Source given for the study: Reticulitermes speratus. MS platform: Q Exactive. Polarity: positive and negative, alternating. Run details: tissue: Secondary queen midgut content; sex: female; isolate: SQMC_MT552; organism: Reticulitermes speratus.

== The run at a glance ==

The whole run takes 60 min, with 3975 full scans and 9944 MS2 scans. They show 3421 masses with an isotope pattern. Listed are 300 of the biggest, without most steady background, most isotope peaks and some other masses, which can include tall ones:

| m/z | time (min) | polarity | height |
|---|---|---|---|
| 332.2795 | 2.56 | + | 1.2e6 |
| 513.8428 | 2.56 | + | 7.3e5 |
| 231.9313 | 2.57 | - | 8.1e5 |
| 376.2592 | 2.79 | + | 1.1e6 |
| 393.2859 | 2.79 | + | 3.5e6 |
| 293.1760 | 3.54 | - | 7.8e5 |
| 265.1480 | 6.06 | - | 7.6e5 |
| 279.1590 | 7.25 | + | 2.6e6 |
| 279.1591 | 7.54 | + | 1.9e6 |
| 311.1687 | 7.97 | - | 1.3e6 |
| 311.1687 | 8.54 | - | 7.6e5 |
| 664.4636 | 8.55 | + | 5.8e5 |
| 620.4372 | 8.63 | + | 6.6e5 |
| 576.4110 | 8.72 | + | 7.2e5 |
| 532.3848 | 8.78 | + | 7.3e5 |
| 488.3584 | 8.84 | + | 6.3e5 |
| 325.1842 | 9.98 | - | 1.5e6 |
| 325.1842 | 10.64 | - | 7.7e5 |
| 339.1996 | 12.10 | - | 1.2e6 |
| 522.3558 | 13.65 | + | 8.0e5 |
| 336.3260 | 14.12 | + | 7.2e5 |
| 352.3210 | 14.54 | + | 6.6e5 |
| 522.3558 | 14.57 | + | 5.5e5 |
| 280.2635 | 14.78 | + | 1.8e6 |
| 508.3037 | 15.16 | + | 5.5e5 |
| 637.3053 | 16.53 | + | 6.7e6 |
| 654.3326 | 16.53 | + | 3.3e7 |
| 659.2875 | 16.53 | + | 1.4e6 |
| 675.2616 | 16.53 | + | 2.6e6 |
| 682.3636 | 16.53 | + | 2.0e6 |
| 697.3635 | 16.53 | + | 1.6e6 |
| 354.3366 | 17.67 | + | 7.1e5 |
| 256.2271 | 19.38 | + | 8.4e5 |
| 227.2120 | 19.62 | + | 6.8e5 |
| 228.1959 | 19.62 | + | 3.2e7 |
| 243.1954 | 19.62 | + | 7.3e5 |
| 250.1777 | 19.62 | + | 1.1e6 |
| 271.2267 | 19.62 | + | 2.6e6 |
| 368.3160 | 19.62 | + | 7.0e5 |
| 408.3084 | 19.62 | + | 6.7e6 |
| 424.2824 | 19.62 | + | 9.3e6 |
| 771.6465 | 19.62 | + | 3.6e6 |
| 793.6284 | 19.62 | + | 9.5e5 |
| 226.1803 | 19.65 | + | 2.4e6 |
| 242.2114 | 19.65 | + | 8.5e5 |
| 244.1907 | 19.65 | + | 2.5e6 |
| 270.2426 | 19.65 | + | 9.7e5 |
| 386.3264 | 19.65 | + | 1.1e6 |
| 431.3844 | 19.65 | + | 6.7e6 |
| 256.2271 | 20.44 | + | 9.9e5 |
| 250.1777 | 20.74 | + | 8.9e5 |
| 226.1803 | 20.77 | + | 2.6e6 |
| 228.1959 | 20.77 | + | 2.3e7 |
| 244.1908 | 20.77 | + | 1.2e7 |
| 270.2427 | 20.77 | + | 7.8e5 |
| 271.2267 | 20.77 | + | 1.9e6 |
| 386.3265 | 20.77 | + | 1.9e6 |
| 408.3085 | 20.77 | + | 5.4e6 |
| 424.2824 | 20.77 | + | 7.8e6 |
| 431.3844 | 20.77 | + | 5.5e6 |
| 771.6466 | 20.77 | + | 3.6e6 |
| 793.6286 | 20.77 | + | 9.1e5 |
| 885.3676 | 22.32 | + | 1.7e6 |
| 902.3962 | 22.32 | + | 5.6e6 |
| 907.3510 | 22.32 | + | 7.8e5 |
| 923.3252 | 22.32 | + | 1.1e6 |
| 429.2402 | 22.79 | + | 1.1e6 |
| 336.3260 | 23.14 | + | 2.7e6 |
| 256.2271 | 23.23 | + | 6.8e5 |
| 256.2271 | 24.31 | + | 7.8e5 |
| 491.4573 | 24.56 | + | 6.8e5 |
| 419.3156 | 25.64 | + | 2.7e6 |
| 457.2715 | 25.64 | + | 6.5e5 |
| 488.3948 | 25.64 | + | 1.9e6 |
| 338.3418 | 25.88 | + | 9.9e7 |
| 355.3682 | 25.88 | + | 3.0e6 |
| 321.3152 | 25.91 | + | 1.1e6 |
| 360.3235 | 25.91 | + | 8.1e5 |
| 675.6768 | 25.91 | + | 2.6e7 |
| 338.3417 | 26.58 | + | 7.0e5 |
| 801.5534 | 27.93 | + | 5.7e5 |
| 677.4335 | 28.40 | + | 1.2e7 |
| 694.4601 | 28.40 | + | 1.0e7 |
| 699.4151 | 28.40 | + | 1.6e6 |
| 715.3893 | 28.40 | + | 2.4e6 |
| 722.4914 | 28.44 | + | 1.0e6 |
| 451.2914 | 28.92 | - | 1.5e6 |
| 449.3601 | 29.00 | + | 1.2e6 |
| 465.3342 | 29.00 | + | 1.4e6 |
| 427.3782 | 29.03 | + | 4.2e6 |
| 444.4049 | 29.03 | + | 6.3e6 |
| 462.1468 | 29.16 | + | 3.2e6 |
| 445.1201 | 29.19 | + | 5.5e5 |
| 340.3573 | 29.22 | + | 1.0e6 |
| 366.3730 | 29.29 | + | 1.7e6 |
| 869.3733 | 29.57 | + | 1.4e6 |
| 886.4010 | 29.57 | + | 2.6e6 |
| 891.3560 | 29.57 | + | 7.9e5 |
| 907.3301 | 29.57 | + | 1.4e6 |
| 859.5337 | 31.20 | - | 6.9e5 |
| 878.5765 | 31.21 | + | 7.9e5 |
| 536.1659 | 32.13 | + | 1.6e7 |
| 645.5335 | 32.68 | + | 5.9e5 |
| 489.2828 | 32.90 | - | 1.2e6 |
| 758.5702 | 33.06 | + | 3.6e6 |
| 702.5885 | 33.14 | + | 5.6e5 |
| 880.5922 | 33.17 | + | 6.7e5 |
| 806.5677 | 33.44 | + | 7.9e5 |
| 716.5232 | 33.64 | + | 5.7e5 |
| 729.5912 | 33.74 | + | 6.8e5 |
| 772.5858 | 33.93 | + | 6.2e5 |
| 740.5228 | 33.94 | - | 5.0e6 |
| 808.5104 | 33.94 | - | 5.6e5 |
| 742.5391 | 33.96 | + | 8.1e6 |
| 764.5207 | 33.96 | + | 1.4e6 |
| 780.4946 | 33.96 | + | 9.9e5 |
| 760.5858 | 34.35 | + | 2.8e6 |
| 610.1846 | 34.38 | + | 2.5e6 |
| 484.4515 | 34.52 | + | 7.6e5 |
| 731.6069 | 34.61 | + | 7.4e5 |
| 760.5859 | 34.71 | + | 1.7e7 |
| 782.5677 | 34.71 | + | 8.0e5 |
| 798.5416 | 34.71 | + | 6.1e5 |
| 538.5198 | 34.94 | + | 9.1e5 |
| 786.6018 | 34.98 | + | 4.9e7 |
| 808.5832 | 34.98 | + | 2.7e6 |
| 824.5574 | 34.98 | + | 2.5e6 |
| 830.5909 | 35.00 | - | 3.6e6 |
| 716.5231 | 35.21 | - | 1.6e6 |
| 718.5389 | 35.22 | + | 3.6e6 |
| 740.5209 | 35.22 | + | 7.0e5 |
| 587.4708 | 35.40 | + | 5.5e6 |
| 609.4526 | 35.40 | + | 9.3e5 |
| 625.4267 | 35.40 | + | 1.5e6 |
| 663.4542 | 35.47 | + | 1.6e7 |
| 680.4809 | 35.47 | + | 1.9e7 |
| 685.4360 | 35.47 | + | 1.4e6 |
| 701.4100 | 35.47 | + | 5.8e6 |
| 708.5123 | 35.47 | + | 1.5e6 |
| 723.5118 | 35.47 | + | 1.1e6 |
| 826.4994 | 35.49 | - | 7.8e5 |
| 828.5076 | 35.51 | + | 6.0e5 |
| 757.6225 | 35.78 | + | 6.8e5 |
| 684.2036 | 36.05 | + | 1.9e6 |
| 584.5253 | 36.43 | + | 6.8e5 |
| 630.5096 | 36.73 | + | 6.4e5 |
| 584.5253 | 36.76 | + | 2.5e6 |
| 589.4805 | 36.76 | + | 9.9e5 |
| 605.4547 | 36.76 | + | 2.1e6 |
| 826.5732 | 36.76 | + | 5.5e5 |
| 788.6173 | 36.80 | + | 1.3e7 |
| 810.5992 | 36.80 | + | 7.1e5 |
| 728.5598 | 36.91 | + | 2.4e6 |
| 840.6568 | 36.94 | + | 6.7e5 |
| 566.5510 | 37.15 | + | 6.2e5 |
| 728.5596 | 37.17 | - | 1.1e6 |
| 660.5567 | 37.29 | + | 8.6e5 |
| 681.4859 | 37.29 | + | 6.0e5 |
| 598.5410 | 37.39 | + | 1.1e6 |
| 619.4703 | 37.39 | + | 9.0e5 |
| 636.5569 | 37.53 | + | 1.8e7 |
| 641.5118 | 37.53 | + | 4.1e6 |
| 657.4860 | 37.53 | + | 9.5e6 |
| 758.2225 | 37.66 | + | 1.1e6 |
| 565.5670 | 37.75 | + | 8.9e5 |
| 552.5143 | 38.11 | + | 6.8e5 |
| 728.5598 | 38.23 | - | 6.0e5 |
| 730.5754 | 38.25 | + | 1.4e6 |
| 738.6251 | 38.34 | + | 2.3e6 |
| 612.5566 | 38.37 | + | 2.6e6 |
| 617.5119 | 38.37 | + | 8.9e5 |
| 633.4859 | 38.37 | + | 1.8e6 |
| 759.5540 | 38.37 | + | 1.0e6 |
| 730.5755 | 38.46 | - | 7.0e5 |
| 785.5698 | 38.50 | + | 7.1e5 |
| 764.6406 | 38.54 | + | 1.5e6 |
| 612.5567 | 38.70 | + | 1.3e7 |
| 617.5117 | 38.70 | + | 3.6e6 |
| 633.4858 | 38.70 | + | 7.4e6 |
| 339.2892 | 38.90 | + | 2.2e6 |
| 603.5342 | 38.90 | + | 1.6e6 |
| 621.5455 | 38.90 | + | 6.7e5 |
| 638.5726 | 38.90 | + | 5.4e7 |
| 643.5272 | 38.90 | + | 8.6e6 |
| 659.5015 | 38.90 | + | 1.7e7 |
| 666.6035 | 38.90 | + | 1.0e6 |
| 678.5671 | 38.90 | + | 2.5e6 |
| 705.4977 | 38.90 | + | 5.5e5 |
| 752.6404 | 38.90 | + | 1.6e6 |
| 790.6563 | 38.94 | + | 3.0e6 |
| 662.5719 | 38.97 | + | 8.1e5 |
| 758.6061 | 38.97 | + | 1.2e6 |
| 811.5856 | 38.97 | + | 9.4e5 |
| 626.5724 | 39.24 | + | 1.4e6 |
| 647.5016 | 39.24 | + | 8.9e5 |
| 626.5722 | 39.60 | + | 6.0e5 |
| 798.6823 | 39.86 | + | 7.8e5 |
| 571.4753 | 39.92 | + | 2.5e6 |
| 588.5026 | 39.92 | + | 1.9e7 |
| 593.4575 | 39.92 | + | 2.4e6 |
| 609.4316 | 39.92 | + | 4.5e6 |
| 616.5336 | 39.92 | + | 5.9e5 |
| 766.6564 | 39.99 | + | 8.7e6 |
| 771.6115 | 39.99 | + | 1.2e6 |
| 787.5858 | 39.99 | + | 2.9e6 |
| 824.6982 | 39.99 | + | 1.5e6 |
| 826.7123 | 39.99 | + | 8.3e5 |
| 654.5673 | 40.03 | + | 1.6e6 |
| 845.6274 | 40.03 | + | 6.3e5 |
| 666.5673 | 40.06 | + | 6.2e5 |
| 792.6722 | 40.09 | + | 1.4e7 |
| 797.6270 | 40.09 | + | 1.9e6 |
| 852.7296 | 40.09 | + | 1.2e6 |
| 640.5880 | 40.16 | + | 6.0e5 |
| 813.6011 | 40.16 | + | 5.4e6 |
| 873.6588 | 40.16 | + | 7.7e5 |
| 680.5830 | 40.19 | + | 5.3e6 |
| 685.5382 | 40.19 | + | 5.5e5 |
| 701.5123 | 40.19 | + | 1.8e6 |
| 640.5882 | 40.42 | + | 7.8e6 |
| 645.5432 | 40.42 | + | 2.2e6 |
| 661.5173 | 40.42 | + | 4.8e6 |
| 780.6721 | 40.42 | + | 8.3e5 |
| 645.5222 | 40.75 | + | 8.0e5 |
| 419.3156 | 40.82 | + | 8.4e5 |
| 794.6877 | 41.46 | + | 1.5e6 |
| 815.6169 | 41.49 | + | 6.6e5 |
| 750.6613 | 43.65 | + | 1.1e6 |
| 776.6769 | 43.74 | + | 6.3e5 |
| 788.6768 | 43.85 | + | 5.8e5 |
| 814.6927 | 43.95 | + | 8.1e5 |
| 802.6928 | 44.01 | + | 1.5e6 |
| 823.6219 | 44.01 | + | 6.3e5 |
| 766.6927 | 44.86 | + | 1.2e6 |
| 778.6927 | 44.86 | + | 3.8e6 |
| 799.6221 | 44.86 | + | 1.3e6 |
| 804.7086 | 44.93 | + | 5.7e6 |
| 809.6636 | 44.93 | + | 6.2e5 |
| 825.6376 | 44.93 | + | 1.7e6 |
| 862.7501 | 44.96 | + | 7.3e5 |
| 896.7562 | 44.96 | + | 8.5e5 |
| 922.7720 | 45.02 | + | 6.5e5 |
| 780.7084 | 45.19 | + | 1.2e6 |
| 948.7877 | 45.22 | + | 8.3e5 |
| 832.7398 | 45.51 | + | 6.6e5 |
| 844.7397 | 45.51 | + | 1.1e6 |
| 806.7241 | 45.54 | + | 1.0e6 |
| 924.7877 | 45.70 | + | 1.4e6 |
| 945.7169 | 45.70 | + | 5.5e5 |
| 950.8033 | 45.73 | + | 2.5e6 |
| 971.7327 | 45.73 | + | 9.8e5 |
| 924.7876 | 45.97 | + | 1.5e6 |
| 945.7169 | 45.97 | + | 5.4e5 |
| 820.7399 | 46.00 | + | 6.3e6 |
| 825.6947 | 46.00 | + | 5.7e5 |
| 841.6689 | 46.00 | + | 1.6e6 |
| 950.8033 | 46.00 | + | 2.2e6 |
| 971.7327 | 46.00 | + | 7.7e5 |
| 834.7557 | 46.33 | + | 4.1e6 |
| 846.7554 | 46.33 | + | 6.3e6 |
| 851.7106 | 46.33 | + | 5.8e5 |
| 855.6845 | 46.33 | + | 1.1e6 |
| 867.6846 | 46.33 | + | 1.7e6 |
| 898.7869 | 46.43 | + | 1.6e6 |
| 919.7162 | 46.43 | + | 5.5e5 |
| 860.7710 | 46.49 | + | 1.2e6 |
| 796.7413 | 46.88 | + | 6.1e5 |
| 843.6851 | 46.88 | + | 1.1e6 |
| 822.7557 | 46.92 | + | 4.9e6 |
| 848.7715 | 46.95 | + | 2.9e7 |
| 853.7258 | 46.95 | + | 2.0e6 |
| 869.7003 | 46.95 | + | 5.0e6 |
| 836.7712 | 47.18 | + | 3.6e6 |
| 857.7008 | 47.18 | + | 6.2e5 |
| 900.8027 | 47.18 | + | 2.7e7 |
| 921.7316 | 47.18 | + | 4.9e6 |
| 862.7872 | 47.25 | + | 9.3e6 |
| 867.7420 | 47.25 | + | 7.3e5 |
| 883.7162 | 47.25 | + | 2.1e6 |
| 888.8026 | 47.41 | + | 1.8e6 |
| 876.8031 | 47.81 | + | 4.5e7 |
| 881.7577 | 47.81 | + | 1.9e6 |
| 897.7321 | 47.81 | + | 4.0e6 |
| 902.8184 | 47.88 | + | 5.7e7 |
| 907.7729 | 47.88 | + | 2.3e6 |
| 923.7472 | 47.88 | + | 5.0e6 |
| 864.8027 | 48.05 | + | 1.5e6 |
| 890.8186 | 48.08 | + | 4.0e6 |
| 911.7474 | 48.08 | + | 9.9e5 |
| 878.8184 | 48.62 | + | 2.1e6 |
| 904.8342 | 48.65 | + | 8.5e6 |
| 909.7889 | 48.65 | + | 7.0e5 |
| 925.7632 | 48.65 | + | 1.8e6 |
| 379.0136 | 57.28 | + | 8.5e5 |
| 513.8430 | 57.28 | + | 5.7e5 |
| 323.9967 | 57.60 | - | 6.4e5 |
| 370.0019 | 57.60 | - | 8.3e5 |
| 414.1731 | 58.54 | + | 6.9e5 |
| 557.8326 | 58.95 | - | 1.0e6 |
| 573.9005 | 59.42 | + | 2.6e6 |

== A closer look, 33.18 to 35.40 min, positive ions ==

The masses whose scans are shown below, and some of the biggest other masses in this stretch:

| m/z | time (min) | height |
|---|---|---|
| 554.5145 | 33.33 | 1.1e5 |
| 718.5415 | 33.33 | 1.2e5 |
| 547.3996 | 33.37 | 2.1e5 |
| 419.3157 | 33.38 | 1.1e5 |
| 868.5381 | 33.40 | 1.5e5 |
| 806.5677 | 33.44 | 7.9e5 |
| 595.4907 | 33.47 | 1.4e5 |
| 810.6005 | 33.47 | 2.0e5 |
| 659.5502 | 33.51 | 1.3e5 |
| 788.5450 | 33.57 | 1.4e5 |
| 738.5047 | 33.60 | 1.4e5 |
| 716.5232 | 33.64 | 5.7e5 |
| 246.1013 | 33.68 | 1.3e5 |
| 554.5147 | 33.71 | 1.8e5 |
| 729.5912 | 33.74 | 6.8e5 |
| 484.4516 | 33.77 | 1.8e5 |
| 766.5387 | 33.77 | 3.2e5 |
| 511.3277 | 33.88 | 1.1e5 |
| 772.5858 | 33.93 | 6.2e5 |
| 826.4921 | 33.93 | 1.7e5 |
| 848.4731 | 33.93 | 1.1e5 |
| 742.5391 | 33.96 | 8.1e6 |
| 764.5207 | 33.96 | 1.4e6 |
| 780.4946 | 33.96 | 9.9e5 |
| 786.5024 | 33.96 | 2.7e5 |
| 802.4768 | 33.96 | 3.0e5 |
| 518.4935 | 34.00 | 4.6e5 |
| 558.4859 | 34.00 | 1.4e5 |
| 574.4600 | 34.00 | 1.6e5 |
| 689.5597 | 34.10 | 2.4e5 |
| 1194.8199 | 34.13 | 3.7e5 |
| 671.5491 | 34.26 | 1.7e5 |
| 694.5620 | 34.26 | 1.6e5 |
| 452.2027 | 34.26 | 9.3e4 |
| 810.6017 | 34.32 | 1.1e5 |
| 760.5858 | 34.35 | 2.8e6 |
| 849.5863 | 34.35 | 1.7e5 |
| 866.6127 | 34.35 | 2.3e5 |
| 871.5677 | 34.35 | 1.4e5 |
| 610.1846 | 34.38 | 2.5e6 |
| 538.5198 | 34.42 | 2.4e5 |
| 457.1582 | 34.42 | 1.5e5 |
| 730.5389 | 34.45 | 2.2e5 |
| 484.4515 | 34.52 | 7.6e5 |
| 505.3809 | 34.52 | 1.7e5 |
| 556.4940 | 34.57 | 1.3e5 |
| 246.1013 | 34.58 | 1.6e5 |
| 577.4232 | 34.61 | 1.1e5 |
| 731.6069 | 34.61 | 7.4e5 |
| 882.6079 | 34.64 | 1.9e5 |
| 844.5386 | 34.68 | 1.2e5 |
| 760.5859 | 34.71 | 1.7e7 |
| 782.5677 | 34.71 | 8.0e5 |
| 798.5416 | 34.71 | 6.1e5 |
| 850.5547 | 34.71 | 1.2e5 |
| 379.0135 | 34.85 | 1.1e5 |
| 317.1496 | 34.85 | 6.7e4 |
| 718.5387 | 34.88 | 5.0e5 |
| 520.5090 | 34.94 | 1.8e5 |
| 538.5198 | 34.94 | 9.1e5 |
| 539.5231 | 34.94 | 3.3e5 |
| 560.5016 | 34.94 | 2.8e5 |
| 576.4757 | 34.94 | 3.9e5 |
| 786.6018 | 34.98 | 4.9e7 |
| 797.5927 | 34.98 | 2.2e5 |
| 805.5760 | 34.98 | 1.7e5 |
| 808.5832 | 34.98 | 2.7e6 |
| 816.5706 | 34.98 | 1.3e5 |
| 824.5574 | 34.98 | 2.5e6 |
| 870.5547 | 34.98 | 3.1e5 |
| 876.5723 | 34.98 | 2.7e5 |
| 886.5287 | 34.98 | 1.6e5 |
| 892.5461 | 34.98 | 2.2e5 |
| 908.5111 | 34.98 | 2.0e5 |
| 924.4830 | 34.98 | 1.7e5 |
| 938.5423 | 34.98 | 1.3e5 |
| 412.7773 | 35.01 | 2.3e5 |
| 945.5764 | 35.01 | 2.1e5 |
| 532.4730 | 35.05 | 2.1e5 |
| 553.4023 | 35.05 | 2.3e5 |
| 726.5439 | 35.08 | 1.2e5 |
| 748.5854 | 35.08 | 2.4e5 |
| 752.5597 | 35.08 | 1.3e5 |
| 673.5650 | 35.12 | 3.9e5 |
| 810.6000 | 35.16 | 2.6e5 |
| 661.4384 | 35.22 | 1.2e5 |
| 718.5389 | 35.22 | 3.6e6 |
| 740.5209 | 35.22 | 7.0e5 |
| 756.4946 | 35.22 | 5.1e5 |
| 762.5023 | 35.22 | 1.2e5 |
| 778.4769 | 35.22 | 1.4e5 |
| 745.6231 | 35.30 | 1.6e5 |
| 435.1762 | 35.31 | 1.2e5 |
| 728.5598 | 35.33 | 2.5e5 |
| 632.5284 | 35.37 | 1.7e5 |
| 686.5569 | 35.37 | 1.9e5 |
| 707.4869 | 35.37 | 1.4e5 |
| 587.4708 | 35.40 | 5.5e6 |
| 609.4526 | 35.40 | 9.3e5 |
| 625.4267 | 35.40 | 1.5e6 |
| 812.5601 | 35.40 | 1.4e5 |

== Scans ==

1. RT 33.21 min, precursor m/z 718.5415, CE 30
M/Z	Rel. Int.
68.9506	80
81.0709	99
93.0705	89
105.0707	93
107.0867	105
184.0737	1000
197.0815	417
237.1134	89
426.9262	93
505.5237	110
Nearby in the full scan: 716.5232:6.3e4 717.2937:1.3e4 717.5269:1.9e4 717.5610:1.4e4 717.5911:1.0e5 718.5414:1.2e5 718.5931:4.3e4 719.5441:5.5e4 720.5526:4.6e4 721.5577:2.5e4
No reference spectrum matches. Formula candidates: C46H72NO5+ 0.25.

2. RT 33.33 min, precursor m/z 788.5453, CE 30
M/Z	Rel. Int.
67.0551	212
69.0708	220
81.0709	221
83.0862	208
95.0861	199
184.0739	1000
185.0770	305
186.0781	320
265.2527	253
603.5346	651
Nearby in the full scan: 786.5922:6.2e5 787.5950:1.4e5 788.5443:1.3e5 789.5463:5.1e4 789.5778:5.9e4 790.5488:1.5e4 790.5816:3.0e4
Fragments are those of a phosphatidylserine. Mass fits PS 36:2, C42H78NO10P, as [M+H]+.
Peaks: 67.0551 C5H7+; 69.0708 C5H9+; 81.0709 C6H9+; 83.0862 C6H11+; 95.0861 C7H11+; 265.2527 C18H33O+

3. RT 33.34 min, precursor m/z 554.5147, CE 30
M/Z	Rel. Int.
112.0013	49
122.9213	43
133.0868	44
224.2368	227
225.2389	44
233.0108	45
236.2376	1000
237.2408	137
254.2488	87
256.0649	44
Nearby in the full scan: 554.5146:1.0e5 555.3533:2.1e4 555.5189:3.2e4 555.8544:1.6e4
Probably Cer 34:1;O3, C34H67NO4, as [M+H]+.
Peaks: 236.2376 C16H30N+; 254.2488 C16H32NO+

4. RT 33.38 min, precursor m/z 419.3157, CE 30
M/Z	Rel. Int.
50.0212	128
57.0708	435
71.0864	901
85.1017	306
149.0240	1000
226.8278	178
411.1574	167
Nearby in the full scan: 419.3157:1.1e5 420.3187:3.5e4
Likely formula C26H42O4 ([M+H]+, ion C26H43O4+).
Peaks: 57.0708 C4H9+; 71.0864 C5H11+; 85.1017 C6H13+; 149.0240 C8H5O3+

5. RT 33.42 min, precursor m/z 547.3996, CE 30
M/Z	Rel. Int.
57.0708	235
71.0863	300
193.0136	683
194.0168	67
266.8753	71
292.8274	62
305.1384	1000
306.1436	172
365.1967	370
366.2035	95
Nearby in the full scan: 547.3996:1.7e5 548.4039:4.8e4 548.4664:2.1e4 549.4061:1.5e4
Likely formula C33H54O6 ([M+H]+, ion C33H55O6+).
Peaks: 57.0708 C4H9+; 71.0863 C5H11+; 193.0136 C9H5O5+; 305.1384 C17H21O5+; 365.1967 C20H29O6+

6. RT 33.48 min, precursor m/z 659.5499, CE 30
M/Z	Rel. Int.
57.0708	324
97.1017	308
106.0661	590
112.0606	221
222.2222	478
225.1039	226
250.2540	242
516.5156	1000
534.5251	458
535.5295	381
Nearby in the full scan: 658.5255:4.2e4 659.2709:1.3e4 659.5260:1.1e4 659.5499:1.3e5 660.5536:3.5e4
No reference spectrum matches. Formula candidates: C37H76N2O5P+ 0.14.

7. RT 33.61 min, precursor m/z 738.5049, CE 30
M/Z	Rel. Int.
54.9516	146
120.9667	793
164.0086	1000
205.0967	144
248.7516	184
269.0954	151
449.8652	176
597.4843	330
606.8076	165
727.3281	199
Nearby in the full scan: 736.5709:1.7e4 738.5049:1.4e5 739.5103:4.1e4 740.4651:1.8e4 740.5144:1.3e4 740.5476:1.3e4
Likely formula C39H74NO8P ([M+Na]+, ion C39H74NNaO8P+). Some main peaks are unassigned, so the spectrum may be mixed.

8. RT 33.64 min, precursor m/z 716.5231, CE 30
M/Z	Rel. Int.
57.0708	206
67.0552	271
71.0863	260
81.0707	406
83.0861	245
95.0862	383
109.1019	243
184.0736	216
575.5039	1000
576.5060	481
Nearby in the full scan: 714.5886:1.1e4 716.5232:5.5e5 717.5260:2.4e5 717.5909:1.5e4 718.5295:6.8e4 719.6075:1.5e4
Appears at about the same time as scan 7, and together they fit one molecule, C39H74NO8P, as [M+Na]+ there and [M+H]+ here. The ion is then C39H75NO8P+.
Peaks: 57.0708 C4H9+; 67.0552 C5H7+; 71.0863 C5H11+; 81.0707 C6H9+; 83.0861 C6H11+; 95.0862 C7H11+; 109.1019 C8H13+; 184.0736 C5H15NO4P+; 575.5039 C37H67O4+

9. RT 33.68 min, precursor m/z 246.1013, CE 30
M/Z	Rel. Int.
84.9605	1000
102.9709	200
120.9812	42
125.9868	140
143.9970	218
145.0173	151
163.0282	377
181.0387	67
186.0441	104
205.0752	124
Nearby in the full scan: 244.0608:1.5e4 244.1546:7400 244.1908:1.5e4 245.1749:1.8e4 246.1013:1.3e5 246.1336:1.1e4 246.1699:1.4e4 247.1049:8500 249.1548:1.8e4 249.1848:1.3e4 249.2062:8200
Likely calcium adduct ion: CaC9H20NO4+.

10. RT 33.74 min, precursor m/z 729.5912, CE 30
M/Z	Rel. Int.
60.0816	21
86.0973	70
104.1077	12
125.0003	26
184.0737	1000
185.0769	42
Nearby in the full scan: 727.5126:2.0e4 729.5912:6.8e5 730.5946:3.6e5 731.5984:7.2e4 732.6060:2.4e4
SM 36:2;O2, C41H81N2O6P, [M+H]+; sphingomyelin by its class-specific fragments.
Peaks: 86.0973 C5H12N+; 184.0737 C5H15NO4P+

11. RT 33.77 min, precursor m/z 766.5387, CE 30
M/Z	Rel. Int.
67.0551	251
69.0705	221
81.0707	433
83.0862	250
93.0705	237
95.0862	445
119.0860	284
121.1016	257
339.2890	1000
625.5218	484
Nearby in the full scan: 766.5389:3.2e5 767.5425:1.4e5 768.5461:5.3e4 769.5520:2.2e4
Lipid: PE 38:5 (C43H76NO8P, [M+H]+).
Peaks: 67.0551 C5H7+; 69.0705 C5H9+; 81.0707 C6H9+; 83.0862 C6H11+; 93.0705 C7H9+; 95.0862 C7H11+; 119.0860 C9H11+; 121.1016 C9H13+; 625.5218 C41H69O4+

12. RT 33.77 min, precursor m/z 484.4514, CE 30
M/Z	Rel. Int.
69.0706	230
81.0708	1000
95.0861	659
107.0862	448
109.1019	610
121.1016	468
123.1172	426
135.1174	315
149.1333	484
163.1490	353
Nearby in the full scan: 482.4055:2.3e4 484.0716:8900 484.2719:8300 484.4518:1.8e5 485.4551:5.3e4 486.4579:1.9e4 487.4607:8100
Composition C33H58NO+; not identified further. Likely class: Prenol lipids.
Peaks: 69.0706 C5H9+; 81.0708 C6H9+; 95.0861 C7H11+; 107.0862 C8H11+; 109.1019 C8H13+; 121.1016 C9H13+; 123.1172 C9H15+; 135.1174 C10H15+; 149.1333 C11H17+; 163.1490 C12H19+

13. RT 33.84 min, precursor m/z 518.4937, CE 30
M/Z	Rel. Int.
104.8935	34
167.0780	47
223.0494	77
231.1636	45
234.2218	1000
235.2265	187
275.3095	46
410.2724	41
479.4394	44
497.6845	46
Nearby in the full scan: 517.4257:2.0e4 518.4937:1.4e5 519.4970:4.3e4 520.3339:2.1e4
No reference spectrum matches. Formula candidates: C34H64NO2+ 0.57.

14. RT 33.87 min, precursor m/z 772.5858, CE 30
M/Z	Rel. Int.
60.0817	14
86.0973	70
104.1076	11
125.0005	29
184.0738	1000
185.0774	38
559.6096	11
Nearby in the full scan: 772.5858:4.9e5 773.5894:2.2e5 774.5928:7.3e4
Composition C43H83NO8P+; not identified further. Likely class: Glycerophospholipids.
Peaks: 86.0973 C5H12N+; 184.0738 C5H15NO4P+

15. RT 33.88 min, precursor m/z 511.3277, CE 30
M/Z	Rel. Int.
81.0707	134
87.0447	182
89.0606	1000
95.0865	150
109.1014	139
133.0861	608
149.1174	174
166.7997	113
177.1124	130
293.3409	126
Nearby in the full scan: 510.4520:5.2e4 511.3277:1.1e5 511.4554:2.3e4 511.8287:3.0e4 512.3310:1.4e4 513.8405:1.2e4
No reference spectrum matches. No confident formula.

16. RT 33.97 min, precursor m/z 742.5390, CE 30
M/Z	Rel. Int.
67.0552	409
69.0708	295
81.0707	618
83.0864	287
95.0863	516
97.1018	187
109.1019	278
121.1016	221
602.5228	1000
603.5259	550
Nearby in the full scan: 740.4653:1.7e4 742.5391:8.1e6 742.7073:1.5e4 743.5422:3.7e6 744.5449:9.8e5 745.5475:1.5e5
Composition C41H77NO8P+; not identified further.
Peaks: 67.0552 C5H7+; 69.0708 C5H9+; 81.0707 C6H9+; 83.0864 C6H11+; 95.0863 C7H11+; 97.1018 C7H13+; 109.1019 C8H13+; 121.1016 C9H13+

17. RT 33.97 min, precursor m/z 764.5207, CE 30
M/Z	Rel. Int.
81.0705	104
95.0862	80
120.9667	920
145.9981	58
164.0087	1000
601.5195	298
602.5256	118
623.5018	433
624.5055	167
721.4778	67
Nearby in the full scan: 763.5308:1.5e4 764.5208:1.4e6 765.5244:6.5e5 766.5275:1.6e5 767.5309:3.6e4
Comes out with scan 16, and together they fit one molecule, C41H76NO8P, as [M+H]+ there and [M+Na]+ here. So this ion is probably C41H76NNaO8P+.
Peaks: 81.0705 C6H9+; 95.0862 C7H11+; 145.9981 C2H6NNaO3P+; 164.0087 C2H8NNaO4P+; 623.5018 C39H68NaO4+

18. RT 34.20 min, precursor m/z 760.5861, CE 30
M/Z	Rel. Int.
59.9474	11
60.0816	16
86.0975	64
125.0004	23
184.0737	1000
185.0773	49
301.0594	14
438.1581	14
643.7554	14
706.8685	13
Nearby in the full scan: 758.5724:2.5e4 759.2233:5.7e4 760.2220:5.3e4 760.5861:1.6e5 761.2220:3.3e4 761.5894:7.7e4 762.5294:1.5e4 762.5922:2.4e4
Level 3: PC 34:1 | C42H82NO8P | [M+H]+.
Peaks: 86.0975 C5H12N+; 184.0737 C5H15NO4P+

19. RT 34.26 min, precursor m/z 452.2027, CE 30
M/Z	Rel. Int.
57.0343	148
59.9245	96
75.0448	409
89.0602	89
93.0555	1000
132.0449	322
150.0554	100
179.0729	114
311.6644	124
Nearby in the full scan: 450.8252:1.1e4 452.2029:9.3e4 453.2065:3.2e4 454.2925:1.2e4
Likely formula C21H26N2O8 ([M+NH4]+, ion C21H30N3O8+). A better scan would help confirm this.
Ranked candidates for C21H26N2O8 [M+NH4]+: O=C(Nc1ccc(Cc2ccc(NC(=O)OCC(O)CO)cc2)cc1)OCC(O)CO (in silico) (0.17); O=C(Nc1ccc(Cc2ccc(NC(=O)OC(CO)CO)cc2)cc1)OC(CO)CO (0.05); none of these (0.78)
Peaks: 57.0343 C3H5O+; 75.0448 C3H7O2+; 89.0602 C4H9O2+; 93.0555 C3H9O3+; 132.0449 C8H6NO+; 150.0554 C8H8NO2+; 179.0729 C13H9N+•

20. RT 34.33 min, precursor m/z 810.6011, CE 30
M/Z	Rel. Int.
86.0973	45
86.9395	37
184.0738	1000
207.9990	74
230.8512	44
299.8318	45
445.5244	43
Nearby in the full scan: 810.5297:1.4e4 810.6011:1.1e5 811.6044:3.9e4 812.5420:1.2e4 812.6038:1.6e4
[M+H]+ of PC 38:4, C46H84NO8P (rule-based lipid annotation).
Peaks: 86.0973 C5H12N+; 184.0738 C5H15NO4P+

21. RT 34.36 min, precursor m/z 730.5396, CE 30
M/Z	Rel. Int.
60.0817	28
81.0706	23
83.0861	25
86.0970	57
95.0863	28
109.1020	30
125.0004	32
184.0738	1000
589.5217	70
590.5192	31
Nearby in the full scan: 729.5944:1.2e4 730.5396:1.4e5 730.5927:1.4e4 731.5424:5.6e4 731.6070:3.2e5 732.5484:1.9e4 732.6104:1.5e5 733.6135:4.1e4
Composition C40H77NO8P+; not identified further.
Peaks: 86.0970 C5H12N+; 184.0738 C5H15NO4P+; 589.5217 C38H69O4+

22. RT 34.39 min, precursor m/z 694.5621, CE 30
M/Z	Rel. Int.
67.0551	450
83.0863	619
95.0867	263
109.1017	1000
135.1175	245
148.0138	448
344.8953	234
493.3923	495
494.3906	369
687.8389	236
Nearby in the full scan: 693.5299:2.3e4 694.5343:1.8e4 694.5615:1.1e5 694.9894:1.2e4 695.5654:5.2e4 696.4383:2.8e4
Tentative composition C41H76NO7+.
Peaks: 67.0551 C5H7+; 83.0863 C6H11+; 95.0867 C7H11+; 109.1017 C8H13+; 135.1175 C10H15+

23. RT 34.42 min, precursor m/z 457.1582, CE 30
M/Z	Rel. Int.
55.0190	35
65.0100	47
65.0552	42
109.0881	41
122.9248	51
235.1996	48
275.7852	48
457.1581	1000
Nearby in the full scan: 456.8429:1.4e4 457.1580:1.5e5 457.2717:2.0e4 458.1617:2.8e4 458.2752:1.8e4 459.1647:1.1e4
Composition C21H26N2NaO8+; not identified further. Another ion of the same compound would help confirm this.

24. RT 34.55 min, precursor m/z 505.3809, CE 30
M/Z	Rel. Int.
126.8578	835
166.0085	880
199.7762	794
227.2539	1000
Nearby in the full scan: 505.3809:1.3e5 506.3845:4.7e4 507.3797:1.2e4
Tentative composition C33H54KO+. Another ion of the same compound would help confirm this. Some main peaks are unassigned, so the spectrum may be mixed.

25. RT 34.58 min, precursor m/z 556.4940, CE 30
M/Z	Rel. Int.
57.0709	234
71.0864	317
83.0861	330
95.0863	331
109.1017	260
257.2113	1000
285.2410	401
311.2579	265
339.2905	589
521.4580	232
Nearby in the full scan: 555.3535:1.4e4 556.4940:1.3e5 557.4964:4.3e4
The fragments point to diacylglycerol: DG 12:0_18:1, C33H62O5, [M+NH4]+.
Peaks: 57.0709 C4H9+; 71.0864 C5H11+; 83.0861 C6H11+; 95.0863 C7H11+; 109.1017 C8H13+; 257.2113 C15H29O3+; 339.2905 C21H39O3+; 521.4580 C33H61O4+

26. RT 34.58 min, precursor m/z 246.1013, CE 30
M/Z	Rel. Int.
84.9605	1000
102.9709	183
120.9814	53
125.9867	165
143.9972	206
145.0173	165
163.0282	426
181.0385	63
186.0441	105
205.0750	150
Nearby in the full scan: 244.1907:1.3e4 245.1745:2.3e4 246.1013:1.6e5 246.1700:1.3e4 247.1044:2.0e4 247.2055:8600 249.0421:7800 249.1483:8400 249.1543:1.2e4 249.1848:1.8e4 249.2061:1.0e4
Likely calcium adduct ion: CaC9H20NO4+.

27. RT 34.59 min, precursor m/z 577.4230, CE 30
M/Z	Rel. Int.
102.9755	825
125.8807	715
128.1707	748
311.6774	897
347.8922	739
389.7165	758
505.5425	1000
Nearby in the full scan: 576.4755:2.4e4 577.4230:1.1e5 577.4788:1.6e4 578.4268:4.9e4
Appears at about the same time as scan 25, and together they fit one molecule, C33H62O5, as [M+NH4]+ there and [M+K]+ here. So this ion is probably C33H62KO5+.

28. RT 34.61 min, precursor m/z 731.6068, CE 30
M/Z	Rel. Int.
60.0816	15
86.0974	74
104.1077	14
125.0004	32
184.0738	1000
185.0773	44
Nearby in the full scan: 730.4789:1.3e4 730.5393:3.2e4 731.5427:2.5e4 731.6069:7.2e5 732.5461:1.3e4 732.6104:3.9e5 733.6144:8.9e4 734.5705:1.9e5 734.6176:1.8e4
Fragments are those of a sphingomyelin. Mass fits SM 36:1;O2, C41H83N2O6P, as [M+H]+.
Peaks: 86.0974 C5H12N+; 184.0738 C5H15NO4P+

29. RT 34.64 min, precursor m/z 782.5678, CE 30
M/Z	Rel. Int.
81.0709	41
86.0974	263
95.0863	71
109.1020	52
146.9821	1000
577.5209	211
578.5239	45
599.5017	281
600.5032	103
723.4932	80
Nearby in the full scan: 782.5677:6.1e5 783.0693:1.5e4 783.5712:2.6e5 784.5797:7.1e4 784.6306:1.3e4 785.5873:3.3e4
[M+Na]+ of PC 34:1, C42H82NO8P.
Peaks: 81.0709 C6H9+; 86.0974 C5H12N+; 95.0863 C7H11+; 109.1020 C8H13+; 146.9821 C2H5NaO4P+; 577.5209 C37H69O4+; 599.5017 C37H68NaO4+

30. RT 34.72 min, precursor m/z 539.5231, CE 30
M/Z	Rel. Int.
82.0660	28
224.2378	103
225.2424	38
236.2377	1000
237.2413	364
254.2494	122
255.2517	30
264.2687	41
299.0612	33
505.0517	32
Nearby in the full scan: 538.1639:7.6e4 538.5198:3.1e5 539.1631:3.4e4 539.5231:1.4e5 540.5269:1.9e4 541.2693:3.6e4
Probably Cer 34:1;O2, C34H67NO3, as [M+H]+. The selected precursor is its M+1 isotope peak.

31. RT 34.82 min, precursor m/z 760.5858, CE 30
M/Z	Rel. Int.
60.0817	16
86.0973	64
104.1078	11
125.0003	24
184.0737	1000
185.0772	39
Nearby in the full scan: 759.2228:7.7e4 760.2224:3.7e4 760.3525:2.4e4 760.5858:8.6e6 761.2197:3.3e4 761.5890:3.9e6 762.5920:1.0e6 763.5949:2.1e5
Comes out with scan 29, and the two masses fit one molecule, C42H82NO8P, as [M+Na]+ there and [M+H]+ here. Level 3: PC 34:1 | C42H82NO8P | [M+H]+.
Peaks: 86.0973 C5H12N+; 184.0737 C5H15NO4P+

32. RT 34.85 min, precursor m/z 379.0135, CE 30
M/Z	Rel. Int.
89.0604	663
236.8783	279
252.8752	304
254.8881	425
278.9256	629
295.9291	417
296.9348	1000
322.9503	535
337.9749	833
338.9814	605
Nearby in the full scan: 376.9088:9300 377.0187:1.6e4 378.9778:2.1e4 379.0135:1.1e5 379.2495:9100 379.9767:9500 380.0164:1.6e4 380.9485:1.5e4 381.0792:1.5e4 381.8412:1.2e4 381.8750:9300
Reads as inorganic or metal-containing ion.

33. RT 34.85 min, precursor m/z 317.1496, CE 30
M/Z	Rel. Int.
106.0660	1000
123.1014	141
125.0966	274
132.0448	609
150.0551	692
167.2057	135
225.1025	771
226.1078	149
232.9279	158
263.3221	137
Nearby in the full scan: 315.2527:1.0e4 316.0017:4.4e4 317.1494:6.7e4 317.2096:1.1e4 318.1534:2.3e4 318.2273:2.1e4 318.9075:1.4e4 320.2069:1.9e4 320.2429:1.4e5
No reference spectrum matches. No confident formula.

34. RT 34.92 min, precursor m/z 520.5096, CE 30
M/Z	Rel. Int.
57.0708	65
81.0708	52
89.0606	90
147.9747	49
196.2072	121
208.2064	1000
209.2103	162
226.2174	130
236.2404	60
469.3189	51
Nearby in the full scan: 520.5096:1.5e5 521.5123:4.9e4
Probably Cer 34:1;O2, C34H67NO3, as [M+H-H2O]+.
Peaks: 57.0708 C4H9+; 81.0708 C6H9+; 196.2072 C13H26N+; 208.2064 C14H26N+; 226.2174 C14H28NO+

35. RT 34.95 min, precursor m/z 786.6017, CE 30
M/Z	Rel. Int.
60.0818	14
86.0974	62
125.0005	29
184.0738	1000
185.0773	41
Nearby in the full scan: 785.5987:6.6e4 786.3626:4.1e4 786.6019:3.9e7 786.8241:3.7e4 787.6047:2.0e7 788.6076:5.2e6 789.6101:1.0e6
phosphatidylcholine; PC 36:2; C44H84NO8P; [M+H]+.
Peaks: 86.0974 C5H12N+; 184.0738 C5H15NO4P+

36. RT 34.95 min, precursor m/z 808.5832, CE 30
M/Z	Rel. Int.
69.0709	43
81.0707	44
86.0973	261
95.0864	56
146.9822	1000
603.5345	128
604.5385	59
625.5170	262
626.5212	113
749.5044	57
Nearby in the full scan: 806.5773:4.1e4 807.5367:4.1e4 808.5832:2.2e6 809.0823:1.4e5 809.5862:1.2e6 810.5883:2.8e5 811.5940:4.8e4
Comes out with scan 35, and together they fit one molecule, C44H84NO8P, as [M+H]+ there and [M+Na]+ here. So this ion is probably C44H84NNaO8P+.
Peaks: 69.0709 C5H9+; 81.0707 C6H9+; 86.0973 C5H12N+; 95.0864 C7H11+; 146.9822 C2H5NaO4P+; 603.5345 C37H72NaO4+

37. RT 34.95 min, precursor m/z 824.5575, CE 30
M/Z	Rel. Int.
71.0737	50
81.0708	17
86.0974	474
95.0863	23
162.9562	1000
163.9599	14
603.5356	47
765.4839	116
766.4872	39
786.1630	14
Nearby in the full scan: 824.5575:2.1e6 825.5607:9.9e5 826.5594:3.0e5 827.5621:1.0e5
Appears at about the same time as scan 35, and together they fit one molecule, C44H84NO8P, as [M+H]+ there and [M+K]+ here. [M+K]+ of PC 36:2, C44H84NO8P. Another ion of the same compound would help confirm this.
Peaks: 86.0974 C5H12N+; 162.9562 C2H5KO4P+; 603.5356 C39H71O4+; 765.4839 C41H75KO8P+

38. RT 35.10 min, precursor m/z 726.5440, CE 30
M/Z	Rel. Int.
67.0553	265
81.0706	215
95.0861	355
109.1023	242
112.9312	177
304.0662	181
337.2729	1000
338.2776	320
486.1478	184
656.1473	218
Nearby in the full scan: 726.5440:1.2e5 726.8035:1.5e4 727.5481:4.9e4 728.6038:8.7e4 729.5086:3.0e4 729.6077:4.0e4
Composition C41H77NO7P+; not identified further. A better scan would help confirm this.

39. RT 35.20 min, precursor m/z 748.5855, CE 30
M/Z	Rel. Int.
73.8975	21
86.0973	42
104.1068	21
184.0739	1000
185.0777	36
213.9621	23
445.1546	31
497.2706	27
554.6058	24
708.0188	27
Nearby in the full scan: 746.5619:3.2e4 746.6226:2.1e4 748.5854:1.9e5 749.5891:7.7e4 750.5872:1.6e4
phosphatidylcholine; PC 33:0; C41H82NO8P; [M+H]+.
Peaks: 86.0973 C5H12N+; 184.0739 C5H15NO4P+

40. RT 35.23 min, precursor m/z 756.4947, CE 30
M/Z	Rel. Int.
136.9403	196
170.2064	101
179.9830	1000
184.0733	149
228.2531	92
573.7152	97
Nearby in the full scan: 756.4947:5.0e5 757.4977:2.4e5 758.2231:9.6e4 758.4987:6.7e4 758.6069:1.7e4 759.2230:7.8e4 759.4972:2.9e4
Probably PE 34:1, C39H76NO8P, as [M+K]+. Another ion of the same compound would help confirm this.
Peaks: 179.9830 C2H8KNO4P+

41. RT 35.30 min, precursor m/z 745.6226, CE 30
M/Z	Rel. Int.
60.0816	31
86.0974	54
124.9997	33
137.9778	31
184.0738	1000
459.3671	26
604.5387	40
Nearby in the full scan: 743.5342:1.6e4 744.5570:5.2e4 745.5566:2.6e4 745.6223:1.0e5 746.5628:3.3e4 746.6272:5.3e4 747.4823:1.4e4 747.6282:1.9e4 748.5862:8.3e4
sphingomyelin; SM 37:1;O2; C42H85N2O6P; [M+H]+.
Peaks: 86.0974 C5H12N+; 184.0738 C5H15NO4P+

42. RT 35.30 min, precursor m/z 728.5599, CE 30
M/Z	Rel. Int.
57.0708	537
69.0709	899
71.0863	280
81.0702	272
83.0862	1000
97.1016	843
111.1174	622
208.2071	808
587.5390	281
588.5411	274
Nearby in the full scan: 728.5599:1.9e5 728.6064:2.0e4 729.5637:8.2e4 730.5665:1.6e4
Tentative composition C41H79NO7P+.
Peaks: 57.0708 C4H9+; 69.0709 C5H9+; 71.0863 C5H11+; 81.0702 C6H9+; 83.0862 C6H11+; 97.1016 C7H13+; 111.1174 C8H15+; 208.2071 C14H26N+

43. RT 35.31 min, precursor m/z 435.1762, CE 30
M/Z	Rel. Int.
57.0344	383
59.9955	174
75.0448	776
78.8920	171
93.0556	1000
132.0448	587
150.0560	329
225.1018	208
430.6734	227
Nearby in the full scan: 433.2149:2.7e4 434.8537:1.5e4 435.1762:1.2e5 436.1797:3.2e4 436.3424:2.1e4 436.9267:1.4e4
Tentative composition C21H27N2O8+.
Ranked candidates for C21H26N2O8 [M+H]+: O=C(Nc1ccc(Cc2ccc(NC(=O)OCC(O)CO)cc2)cc1)OCC(O)CO (in silico) (0.18); none of these (0.82)
Peaks: 57.0344 C3H5O+; 75.0448 C3H7O2+; 93.0556 C3H9O3+; 132.0448 C8H6NO+; 150.0560 C8H8NO2+

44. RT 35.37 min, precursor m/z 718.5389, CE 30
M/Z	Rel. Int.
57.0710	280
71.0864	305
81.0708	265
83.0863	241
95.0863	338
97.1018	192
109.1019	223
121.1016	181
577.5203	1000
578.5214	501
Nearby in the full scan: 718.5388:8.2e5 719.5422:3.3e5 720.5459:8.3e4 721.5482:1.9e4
Appears at about the same time as scan 40, and the two masses fit one molecule, C39H76NO8P, as [M+K]+ there and [M+H]+ here. Fragments are those of a phosphatidylethanolamine. Mass fits PE 34:1, C39H76NO8P, as [M+H]+.
Peaks: 57.0710 C4H9+; 71.0864 C5H11+; 81.0708 C6H9+; 83.0863 C6H11+; 95.0863 C7H11+; 97.1018 C7H13+; 109.1019 C8H13+; 121.1016 C9H13+; 577.5203 C37H69O4+

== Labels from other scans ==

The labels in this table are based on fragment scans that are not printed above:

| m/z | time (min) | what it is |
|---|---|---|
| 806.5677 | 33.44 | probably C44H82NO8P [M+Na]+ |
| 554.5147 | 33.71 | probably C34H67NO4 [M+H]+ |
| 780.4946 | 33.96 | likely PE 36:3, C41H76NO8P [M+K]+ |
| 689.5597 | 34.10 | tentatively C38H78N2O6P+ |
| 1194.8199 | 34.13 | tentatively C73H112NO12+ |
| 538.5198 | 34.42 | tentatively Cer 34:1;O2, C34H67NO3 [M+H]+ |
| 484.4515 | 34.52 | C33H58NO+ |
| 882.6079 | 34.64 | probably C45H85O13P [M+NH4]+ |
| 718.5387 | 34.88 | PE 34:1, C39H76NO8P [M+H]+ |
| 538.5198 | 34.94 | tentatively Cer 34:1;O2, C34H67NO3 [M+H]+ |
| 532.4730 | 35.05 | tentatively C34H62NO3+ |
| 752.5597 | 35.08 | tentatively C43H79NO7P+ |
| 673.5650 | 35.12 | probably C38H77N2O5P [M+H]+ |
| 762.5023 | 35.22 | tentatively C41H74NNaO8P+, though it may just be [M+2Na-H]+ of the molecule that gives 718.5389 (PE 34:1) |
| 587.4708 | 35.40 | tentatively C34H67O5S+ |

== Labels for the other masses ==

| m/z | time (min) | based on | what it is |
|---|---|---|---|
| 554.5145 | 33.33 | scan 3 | likely Cer 34:1;O3, C34H67NO4 [M+H]+ |
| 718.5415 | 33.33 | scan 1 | no label |
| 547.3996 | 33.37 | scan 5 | probably C33H54O6 [M+H]+ |
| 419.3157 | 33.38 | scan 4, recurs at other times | probably C26H42O4 [M+H]+ (perhaps background, or a peak's tail) |
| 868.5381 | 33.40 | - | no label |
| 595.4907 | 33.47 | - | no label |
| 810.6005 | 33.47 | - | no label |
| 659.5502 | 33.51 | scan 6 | no label |
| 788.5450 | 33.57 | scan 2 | PS 36:2, C42H78NO10P [M+H]+ |
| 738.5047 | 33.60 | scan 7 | probably C39H74NO8P [M+Na]+ (the spectrum may be mixed) |
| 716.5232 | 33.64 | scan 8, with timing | probably [M+H]+ of the molecule that gives 738.5047 (C39H74NO8P) |
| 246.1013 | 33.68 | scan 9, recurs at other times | probably a calcium adduct ion (perhaps background, or a peak's tail) |
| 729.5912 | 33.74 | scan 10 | SM 36:2;O2, C41H81N2O6P [M+H]+ |
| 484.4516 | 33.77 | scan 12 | C33H58NO+ |
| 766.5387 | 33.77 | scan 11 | PE 38:5, C43H76NO8P [M+H]+ |
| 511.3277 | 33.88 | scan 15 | no label |
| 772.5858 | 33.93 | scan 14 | C43H83NO8P+ |
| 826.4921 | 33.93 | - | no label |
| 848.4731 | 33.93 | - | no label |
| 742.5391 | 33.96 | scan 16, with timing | probably [M+H]+ of the molecule that gives 780.4946 (likely PE 36:3) |
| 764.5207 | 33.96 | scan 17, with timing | probably [M+Na]+ of the molecule that gives 780.4946 (likely PE 36:3) |
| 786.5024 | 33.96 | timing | probably [M+2Na-H]+ of the molecule that gives 780.4946 (likely PE 36:3) |
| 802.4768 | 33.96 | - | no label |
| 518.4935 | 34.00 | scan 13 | no label |
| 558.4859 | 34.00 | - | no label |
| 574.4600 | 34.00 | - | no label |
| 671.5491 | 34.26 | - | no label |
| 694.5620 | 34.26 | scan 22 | tentatively C41H76NO7+ |
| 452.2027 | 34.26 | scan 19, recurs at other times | probably C21H26N2O8 [M+NH4]+ (perhaps background, or a peak's tail) |
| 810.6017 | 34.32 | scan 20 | PC 38:4, C46H84NO8P [M+H]+ |
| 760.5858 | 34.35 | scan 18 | PC 34:1, C42H82NO8P [M+H]+ |
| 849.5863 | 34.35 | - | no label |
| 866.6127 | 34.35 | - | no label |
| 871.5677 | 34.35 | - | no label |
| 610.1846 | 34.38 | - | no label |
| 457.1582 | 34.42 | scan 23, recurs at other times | probably C21H26N2NaO8+ (perhaps background, or a peak's tail) |
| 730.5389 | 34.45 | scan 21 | C40H77NO8P+ |
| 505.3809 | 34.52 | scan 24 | tentatively C33H54KO+ (the spectrum may be mixed) |
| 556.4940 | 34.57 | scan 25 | DG 12:0_18:1, C33H62O5 [M+NH4]+ |
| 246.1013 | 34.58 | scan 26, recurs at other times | probably a calcium adduct ion (perhaps background, or a peak's tail) |
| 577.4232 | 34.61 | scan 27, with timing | probably [M+K]+ of the molecule that gives 556.4940 (DG 12:0_18:1) |
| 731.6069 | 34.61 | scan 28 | SM 36:1;O2, C41H83N2O6P [M+H]+ |
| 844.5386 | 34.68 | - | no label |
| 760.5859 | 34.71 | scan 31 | PC 34:1, C42H82NO8P [M+H]+ |
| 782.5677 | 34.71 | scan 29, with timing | probably [M+Na]+ of the molecule that gives 760.5859 (PC 34:1) |
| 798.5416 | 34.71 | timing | probably [M+K]+ of the molecule that gives 760.5859 (PC 34:1) |
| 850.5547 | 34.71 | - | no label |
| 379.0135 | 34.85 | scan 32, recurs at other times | probably an inorganic or metal-containing ion (perhaps background, or a peak's tail) |
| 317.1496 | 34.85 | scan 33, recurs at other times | no label (perhaps background, or a peak's tail) |
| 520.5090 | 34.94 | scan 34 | likely Cer 34:1;O2, C34H67NO3 [M+H-H2O]+ |
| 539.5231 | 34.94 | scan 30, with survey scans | probably an isotope peak of 538.5198 |
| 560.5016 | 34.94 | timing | probably [M+Na]+ of the molecule that gives 538.5198 (tentatively Cer 34:1;O2) |
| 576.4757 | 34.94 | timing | probably [M+K]+ of the molecule that gives 538.5198 (tentatively Cer 34:1;O2) |
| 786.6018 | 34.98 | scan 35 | PC 36:2, C44H84NO8P [M+H]+ |
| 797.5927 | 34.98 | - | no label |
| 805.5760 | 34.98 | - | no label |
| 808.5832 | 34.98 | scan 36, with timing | probably [M+Na]+ of the molecule that gives 786.6018 (PC 36:2) |
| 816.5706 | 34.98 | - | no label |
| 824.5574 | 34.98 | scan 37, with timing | probably [M+K]+ of the molecule that gives 786.6018 (PC 36:2) |
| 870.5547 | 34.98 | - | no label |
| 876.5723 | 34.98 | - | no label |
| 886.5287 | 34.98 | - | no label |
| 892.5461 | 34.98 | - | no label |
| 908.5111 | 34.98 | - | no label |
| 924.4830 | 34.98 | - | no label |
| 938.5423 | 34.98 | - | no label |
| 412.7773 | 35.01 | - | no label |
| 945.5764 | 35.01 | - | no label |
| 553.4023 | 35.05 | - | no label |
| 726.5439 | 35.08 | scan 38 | probably C41H77NO7P+ |
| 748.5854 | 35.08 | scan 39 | PC 33:0, C41H82NO8P [M+H]+ |
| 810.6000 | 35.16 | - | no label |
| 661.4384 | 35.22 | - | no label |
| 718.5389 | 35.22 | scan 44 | PE 34:1, C39H76NO8P [M+H]+ |
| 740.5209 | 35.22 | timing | probably [M+Na]+ of the molecule that gives 718.5389 (PE 34:1) |
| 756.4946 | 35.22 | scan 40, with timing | probably [M+K]+ of the molecule that gives 718.5389 (PE 34:1) |
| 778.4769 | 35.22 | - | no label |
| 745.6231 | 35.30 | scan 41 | SM 37:1;O2, C42H85N2O6P [M+H]+ |
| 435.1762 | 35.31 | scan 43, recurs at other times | tentatively C21H27N2O8+ (perhaps background, or a peak's tail) |
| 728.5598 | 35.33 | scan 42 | tentatively C41H79NO7P+ |
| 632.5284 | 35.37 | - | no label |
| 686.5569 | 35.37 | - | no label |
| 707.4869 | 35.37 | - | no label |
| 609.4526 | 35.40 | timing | probably [M+Na]+ of the molecule that gives 587.4708 (tentatively C34H66O5S) |
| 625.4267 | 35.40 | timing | probably [M+K]+ of the molecule that gives 587.4708 (tentatively C34H66O5S) |
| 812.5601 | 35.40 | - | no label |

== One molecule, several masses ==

- At 33.60 min, 2 masses probably come from one molecule, C39H74NO8P: 738.5047 [M+Na]+ and 716.5232 [M+H]+.
- At 33.96 min, 4 masses probably come from one molecule, likely PE 36:3 (C41H76NO8P): 780.4946 [M+K]+, 742.5391 [M+H]+, 764.5207 [M+Na]+ and 786.5024 [M+2Na-H]+.
- At 34.57 min, 2 masses probably come from one molecule, DG 12:0_18:1 (C33H62O5): 556.4940 [M+NH4]+ and 577.4232 [M+K]+.
- At 34.71 min, 3 masses probably come from one molecule, PC 34:1 (C42H82NO8P): 760.5859 [M+H]+, 782.5677 [M+Na]+ and 798.5416 [M+K]+.
- At 34.94 min, 3 masses probably come from one molecule, tentatively Cer 34:1;O2 (C34H67NO3): 538.5198 [M+H]+, 560.5016 [M+Na]+ and 576.4757 [M+K]+.
- At 34.98 min, 3 masses probably come from one molecule, PC 36:2 (C44H84NO8P): 786.6018 [M+H]+, 808.5832 [M+Na]+ and 824.5574 [M+K]+.
- At 35.22 min, 3 masses probably come from one molecule, PE 34:1 (C39H76NO8P): 718.5389 [M+H]+, 740.5209 [M+Na]+ and 756.4946 [M+K]+.
- At 35.40 min, 3 masses probably come from one molecule, C34H66O5S: 587.4708 [M+H]+, 609.4526 [M+Na]+ and 625.4267 [M+K]+.